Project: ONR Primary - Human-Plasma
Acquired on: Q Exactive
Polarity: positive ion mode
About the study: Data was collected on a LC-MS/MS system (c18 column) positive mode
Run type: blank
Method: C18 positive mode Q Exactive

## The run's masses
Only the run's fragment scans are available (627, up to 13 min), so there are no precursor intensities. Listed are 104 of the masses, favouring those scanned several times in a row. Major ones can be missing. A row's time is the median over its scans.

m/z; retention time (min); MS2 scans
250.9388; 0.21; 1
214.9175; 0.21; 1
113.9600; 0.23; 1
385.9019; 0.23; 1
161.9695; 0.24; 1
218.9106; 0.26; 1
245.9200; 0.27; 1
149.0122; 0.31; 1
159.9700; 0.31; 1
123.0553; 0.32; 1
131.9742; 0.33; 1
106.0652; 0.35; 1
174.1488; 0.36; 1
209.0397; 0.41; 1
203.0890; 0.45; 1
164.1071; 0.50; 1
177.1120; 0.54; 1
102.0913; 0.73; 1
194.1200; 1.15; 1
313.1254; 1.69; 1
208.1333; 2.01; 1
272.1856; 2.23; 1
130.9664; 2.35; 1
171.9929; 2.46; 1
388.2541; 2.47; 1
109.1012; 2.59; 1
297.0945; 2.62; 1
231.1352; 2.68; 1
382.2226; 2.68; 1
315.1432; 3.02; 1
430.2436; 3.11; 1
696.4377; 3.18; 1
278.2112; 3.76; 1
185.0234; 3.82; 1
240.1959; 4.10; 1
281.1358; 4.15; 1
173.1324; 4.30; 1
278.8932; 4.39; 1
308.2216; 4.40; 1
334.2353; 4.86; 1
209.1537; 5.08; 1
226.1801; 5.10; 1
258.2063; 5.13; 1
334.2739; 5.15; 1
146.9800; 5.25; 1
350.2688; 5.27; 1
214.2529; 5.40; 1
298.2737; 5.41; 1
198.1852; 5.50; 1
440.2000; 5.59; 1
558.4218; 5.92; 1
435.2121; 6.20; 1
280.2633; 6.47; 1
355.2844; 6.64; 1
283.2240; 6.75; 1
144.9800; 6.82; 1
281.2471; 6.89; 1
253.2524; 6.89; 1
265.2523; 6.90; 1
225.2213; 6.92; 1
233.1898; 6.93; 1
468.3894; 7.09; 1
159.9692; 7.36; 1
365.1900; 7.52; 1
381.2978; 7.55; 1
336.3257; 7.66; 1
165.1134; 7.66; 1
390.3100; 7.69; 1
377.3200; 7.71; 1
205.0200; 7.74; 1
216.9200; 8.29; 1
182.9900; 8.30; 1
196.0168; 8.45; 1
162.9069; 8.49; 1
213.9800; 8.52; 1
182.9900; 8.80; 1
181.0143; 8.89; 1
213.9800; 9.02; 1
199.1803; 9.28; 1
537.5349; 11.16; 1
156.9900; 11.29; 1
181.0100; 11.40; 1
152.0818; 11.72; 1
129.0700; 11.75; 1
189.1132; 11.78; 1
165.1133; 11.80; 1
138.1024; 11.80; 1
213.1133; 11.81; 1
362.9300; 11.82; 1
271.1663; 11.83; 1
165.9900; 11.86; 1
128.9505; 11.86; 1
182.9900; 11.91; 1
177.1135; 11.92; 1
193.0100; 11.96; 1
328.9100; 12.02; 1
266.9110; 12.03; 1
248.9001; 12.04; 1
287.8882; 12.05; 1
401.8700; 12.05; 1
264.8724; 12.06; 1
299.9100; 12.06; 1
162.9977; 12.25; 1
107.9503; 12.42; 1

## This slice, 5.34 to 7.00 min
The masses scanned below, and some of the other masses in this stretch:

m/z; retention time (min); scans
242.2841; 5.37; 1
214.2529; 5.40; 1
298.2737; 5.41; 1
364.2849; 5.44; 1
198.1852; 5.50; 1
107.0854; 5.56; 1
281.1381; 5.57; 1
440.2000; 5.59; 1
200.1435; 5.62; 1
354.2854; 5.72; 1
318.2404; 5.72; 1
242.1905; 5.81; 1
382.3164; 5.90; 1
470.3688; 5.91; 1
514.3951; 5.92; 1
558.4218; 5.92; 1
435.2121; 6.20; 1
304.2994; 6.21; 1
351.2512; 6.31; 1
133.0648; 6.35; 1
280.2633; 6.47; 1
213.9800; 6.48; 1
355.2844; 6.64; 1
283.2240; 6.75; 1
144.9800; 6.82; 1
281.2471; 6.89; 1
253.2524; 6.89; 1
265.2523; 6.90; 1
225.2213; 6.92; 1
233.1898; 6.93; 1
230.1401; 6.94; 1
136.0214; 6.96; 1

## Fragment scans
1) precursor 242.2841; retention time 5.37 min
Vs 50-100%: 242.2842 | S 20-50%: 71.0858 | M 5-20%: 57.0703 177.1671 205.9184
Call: Composition C16H36N+; not identified further. Confidence 1.00. Class: Organonitrogen compounds.
Annotated peaks: m/z 242.2842 precursor; m/z 71.0858 C5H11+ loss of C11H25N; m/z 57.0703 C4H9+ loss of C12H27N

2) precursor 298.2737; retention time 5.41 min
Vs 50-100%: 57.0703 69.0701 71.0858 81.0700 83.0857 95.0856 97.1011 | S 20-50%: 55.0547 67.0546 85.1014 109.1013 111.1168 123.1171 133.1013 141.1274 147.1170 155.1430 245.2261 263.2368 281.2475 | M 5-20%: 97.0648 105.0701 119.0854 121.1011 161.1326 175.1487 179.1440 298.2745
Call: Composition C18H36NO2+; not identified further. Confidence 1.00.
Annotated peaks: m/z 298.2745 precursor; m/z 281.2475 C18H33O2+ loss of NH3; m/z 263.2368 C18H31O+ loss of H2O + NH3; m/z 245.2261 C18H29+ loss of 2 H2O + NH3; m/z 161.1326 C12H17+; m/z 155.1430 C10H19O+ loss of C8H17NO; m/z 147.1170 C11H15+; m/z 141.1274 C9H17O+ loss of C9H19NO; m/z 133.1013 C10H13+; m/z 123.1171 C9H15+ loss of C9H21NO2; m/z 121.1011 C9H13+; m/z 119.0854 C9H11+; m/z 111.1168 C8H15+ loss of C10H21NO2; m/z 109.1013 C8H13+ loss of C10H23NO2; m/z 105.0701 C8H9+; m/z 97.1011 C7H13+; m/z 97.0648 C6H9O+; m/z 95.0856 C7H11+; m/z 85.1014 C6H13+; m/z 83.0857 C6H11+; m/z 81.0700 C6H9+; m/z 71.0858 C5H11+; m/z 69.0701 C5H9+; m/z 67.0546 C5H7+; m/z 57.0703 C4H9+; m/z 55.0547 C4H7+

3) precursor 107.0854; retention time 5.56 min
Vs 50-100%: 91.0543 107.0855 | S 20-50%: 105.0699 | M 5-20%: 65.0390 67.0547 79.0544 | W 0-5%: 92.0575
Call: Composition C8H11+; not identified further. Confidence 1.00.
Annotated peaks: m/z 107.0855 precursor; m/z 91.0543 C7H7+ loss of CH4; m/z 79.0544 C6H7+ loss of C2H4; m/z 67.0547 C5H7+ loss of C3H4; m/z 65.0390 C5H5+ loss of C3H6

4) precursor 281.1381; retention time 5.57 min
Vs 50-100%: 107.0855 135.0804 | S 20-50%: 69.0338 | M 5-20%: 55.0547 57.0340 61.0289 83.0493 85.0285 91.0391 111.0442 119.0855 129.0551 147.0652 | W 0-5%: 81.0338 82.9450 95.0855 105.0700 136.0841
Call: Composition C15H21O5+; not identified further. Confidence 1.00.
Annotated peaks: m/z 147.0652 C6H11O4+ loss of C9H10O; m/z 135.0804 C9H11O+ loss of C6H10O4; m/z 129.0551 C6H9O3+ loss of C9H12O2; m/z 119.0855 C9H11+ loss of C6H10O5; m/z 111.0442 C6H7O2+ loss of C9H14O3; m/z 107.0855 C8H11+ loss of C7H10O5; m/z 91.0391 C3H7O3+ loss of C12H14O2; m/z 85.0285 C4H5O2+ loss of C11H16O3; m/z 83.0493 C5H7O+ loss of C10H14O4; m/z 81.0338 C5H5O+; m/z 69.0338 C4H5O+; m/z 61.0289 C2H5O2+; m/z 57.0340 C3H5O+; m/z 55.0547 C4H7+
Candidates for C15H22O6 [M+H-H2O]+, with the chance of each: Cc1ccc(C2OC(CO)C(O)C(C(O)CO)O2)cc1C 27%; Cc1ccc(C2OCC(O)C(C(O)C(O)CO)O2)cc1C 9%; Cc1ccc(C2OCC(O)C(C(O)C(O)CO)O2)c(C)c1 7%; not listed 57%

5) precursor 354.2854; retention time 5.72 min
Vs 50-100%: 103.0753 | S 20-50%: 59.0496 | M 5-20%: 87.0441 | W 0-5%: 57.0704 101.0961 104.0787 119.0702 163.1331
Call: Likely formula C17H36O6 ([M+NH4]+, ion C17H40NO6+). Confidence 0.95. Class: Organooxygen compounds.
Annotated peaks: m/z 103.0753 C5H11O2+; m/z 87.0441 C4H7O2+; m/z 59.0496 C3H7O+
Candidates for C17H36O6 [M+NH4]+, with the chance of each: CCCCOCCOCCOCOCCOCCOCCCC 42%; not listed 58%

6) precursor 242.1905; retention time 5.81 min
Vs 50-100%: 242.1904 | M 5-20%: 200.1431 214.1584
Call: Composition C17H24N+; not identified further. Confidence 0.99.
Annotated peaks: m/z 242.1904 precursor; m/z 214.1584 C15H20N+ loss of C2H4; m/z 200.1431 C14H18N+ loss of C3H6

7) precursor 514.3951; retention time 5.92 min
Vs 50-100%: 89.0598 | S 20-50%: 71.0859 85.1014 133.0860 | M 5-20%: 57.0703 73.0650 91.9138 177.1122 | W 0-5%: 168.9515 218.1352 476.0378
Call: Likely formula C25H52O9 ([M+NH4]+, ion C25H56NO9+). Confidence 0.95. Class: Organooxygen compounds.
Annotated peaks: m/z 177.1122 C8H17O4+; m/z 133.0860 C6H13O3+; m/z 89.0598 C4H9O2+; m/z 85.1014 C6H13+; m/z 73.0650 C4H9O+; m/z 71.0859 C5H11+; m/z 57.0703 C4H9+
Candidates for C25H52O9 [M+NH4]+, with the chance of each: CCCCCCCCCOCCOCCOCCOCCOCCOCCOCCOCCO 46%; CC(C)CCCCCCOCCOCCOCCOCCOCCOCCOCCOCCO (in silico) 3%; not listed 51%

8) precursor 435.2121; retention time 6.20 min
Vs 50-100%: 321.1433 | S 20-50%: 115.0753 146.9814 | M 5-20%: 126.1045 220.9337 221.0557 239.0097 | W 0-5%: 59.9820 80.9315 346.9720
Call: Likely formula C18H37O8P ([M+Na]+, ion C18H37NaO8P+). Confidence 0.96. Class: Organic phosphoric acids and derivatives.
Annotated peaks: m/z 321.1433 C12H27NaO6P+ loss of C6H10O2; m/z 221.0557 C6H15NaO5P+; m/z 146.9814 C2H5NaO4P+; m/z 115.0753 C6H11O2+
Candidates for C18H37O8P [M+Na]+, with the chance of each: bis(2-butoxyethyl) 2-(4-oxobutoxy)ethyl phosphate, CCCCOCCOP(=O)(OCCOCCCC)OCCOCCCC=O 11%; CCCCOCCOP(=O)(OCCOCCCC)OCCOC(=O)CCC (in silico) 8%; CCCCOCCOP(=O)(OCCOCCCC)OCCOC(=O)C(C)C (in silico) 3%; not listed 78%

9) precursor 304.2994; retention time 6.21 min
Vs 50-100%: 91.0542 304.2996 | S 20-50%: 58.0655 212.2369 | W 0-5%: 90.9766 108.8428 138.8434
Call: [M]+ of C21H38N: Benzododecinium, CCCCCCCCCCCC[N+](C)(C)Cc1ccccc1, or an isomer much like it. Confidence 0.97. Class: Benzene and substituted derivatives.
Annotated peaks: m/z 304.2996 precursor; m/z 212.2369 C14H30N+ loss of C7H8; m/z 91.0542 C7H7+; m/z 58.0655 C3H8N+

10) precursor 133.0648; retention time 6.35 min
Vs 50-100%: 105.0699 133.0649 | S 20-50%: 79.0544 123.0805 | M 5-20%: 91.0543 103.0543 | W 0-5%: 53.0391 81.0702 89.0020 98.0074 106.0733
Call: Composition C9H9O+; not identified further. Confidence 1.00. Class: Benzene and substituted derivatives.
Annotated peaks: m/z 133.0649 precursor; m/z 105.0699 C8H9+ loss of CO; m/z 103.0543 C8H7+ loss of CH2O; m/z 91.0543 C7H7+ loss of C2H2O; m/z 79.0544 C6H7+ loss of C3H2O; m/z 53.0391 C4H5+ loss of C5H4O

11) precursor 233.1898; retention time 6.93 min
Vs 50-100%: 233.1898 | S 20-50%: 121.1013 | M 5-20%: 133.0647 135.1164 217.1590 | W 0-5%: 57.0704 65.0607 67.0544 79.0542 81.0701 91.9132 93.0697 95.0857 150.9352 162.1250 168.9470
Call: Likely formula C16H24O ([M+H]+, ion C16H25O+). Confidence 0.79.
Annotated peaks: m/z 233.1898 precursor; m/z 217.1590 C15H21O+ loss of CH4; m/z 135.1164 C10H15+ loss of C6H10O; m/z 133.0647 C9H9O+ loss of C7H16; m/z 121.1013 C9H13+ loss of C7H12O; m/z 95.0857 C7H11+ loss of C9H14O; m/z 93.0697 C7H9+ loss of C9H16O; m/z 81.0701 C6H9+ loss of C10H16O; m/z 79.0542 C6H7+ loss of C10H18O; m/z 67.0544 C5H7+ loss of C11H18O; m/z 57.0704 C4H9+ loss of C12H16O
Candidates for C16H24O [M+H]+, with the chance of each: p-Octylacetophenone, CCCCCCCCc1ccc(C(C)=O)cc1 16%; not listed 84%

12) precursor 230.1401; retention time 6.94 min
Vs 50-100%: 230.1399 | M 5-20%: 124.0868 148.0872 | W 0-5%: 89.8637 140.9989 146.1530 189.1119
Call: Composition C12H16N5+; not identified further. A better scan would help confirm this. Confidence 0.98.
Annotated peaks: m/z 230.1399 precursor; m/z 148.0872 C8H10N3+ loss of C4H6N2; m/z 124.0868 C6H10N3+ loss of C6H6N2

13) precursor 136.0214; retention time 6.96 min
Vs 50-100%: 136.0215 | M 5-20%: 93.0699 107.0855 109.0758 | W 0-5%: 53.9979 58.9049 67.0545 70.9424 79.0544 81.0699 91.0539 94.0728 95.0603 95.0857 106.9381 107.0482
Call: Ion formula probably C7H6NS+.

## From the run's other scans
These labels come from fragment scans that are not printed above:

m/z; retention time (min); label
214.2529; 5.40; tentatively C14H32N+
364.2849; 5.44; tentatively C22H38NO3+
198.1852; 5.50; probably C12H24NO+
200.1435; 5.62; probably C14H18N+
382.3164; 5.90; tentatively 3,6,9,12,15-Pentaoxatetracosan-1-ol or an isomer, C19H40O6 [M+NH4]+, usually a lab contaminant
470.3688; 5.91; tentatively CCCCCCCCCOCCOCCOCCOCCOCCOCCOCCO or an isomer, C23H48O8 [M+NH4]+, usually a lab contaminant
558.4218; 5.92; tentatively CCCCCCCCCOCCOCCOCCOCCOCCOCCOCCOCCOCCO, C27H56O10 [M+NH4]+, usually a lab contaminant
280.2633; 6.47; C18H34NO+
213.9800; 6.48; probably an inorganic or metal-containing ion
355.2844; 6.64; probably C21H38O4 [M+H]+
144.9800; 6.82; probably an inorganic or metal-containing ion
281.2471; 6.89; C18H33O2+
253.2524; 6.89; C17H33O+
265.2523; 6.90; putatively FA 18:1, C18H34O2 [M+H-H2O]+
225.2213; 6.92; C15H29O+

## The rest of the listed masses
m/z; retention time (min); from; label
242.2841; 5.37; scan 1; C16H36N+
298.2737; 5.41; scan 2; C18H36NO2+
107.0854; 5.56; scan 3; C8H11+
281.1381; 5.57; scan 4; C15H21O5+
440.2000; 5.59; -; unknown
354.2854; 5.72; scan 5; probably C17H36O6 [M+NH4]+
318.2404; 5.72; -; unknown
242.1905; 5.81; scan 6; C17H24N+
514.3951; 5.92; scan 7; probably C25H52O9 [M+NH4]+, in a PEG-type series, so probably a contaminant
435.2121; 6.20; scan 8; probably C18H37O8P [M+Na]+
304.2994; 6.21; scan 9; Benzododecinium or an isomer, C21H38N [M]+, usually a lab contaminant
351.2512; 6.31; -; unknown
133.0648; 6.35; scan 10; C9H9O+
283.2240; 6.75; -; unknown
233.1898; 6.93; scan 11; probably C16H24O [M+H]+
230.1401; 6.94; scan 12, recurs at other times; probably C12H16N5+ (perhaps background, or a peak's tail)
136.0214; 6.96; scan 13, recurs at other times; tentatively C7H6NS+ (perhaps background, or a peak's tail)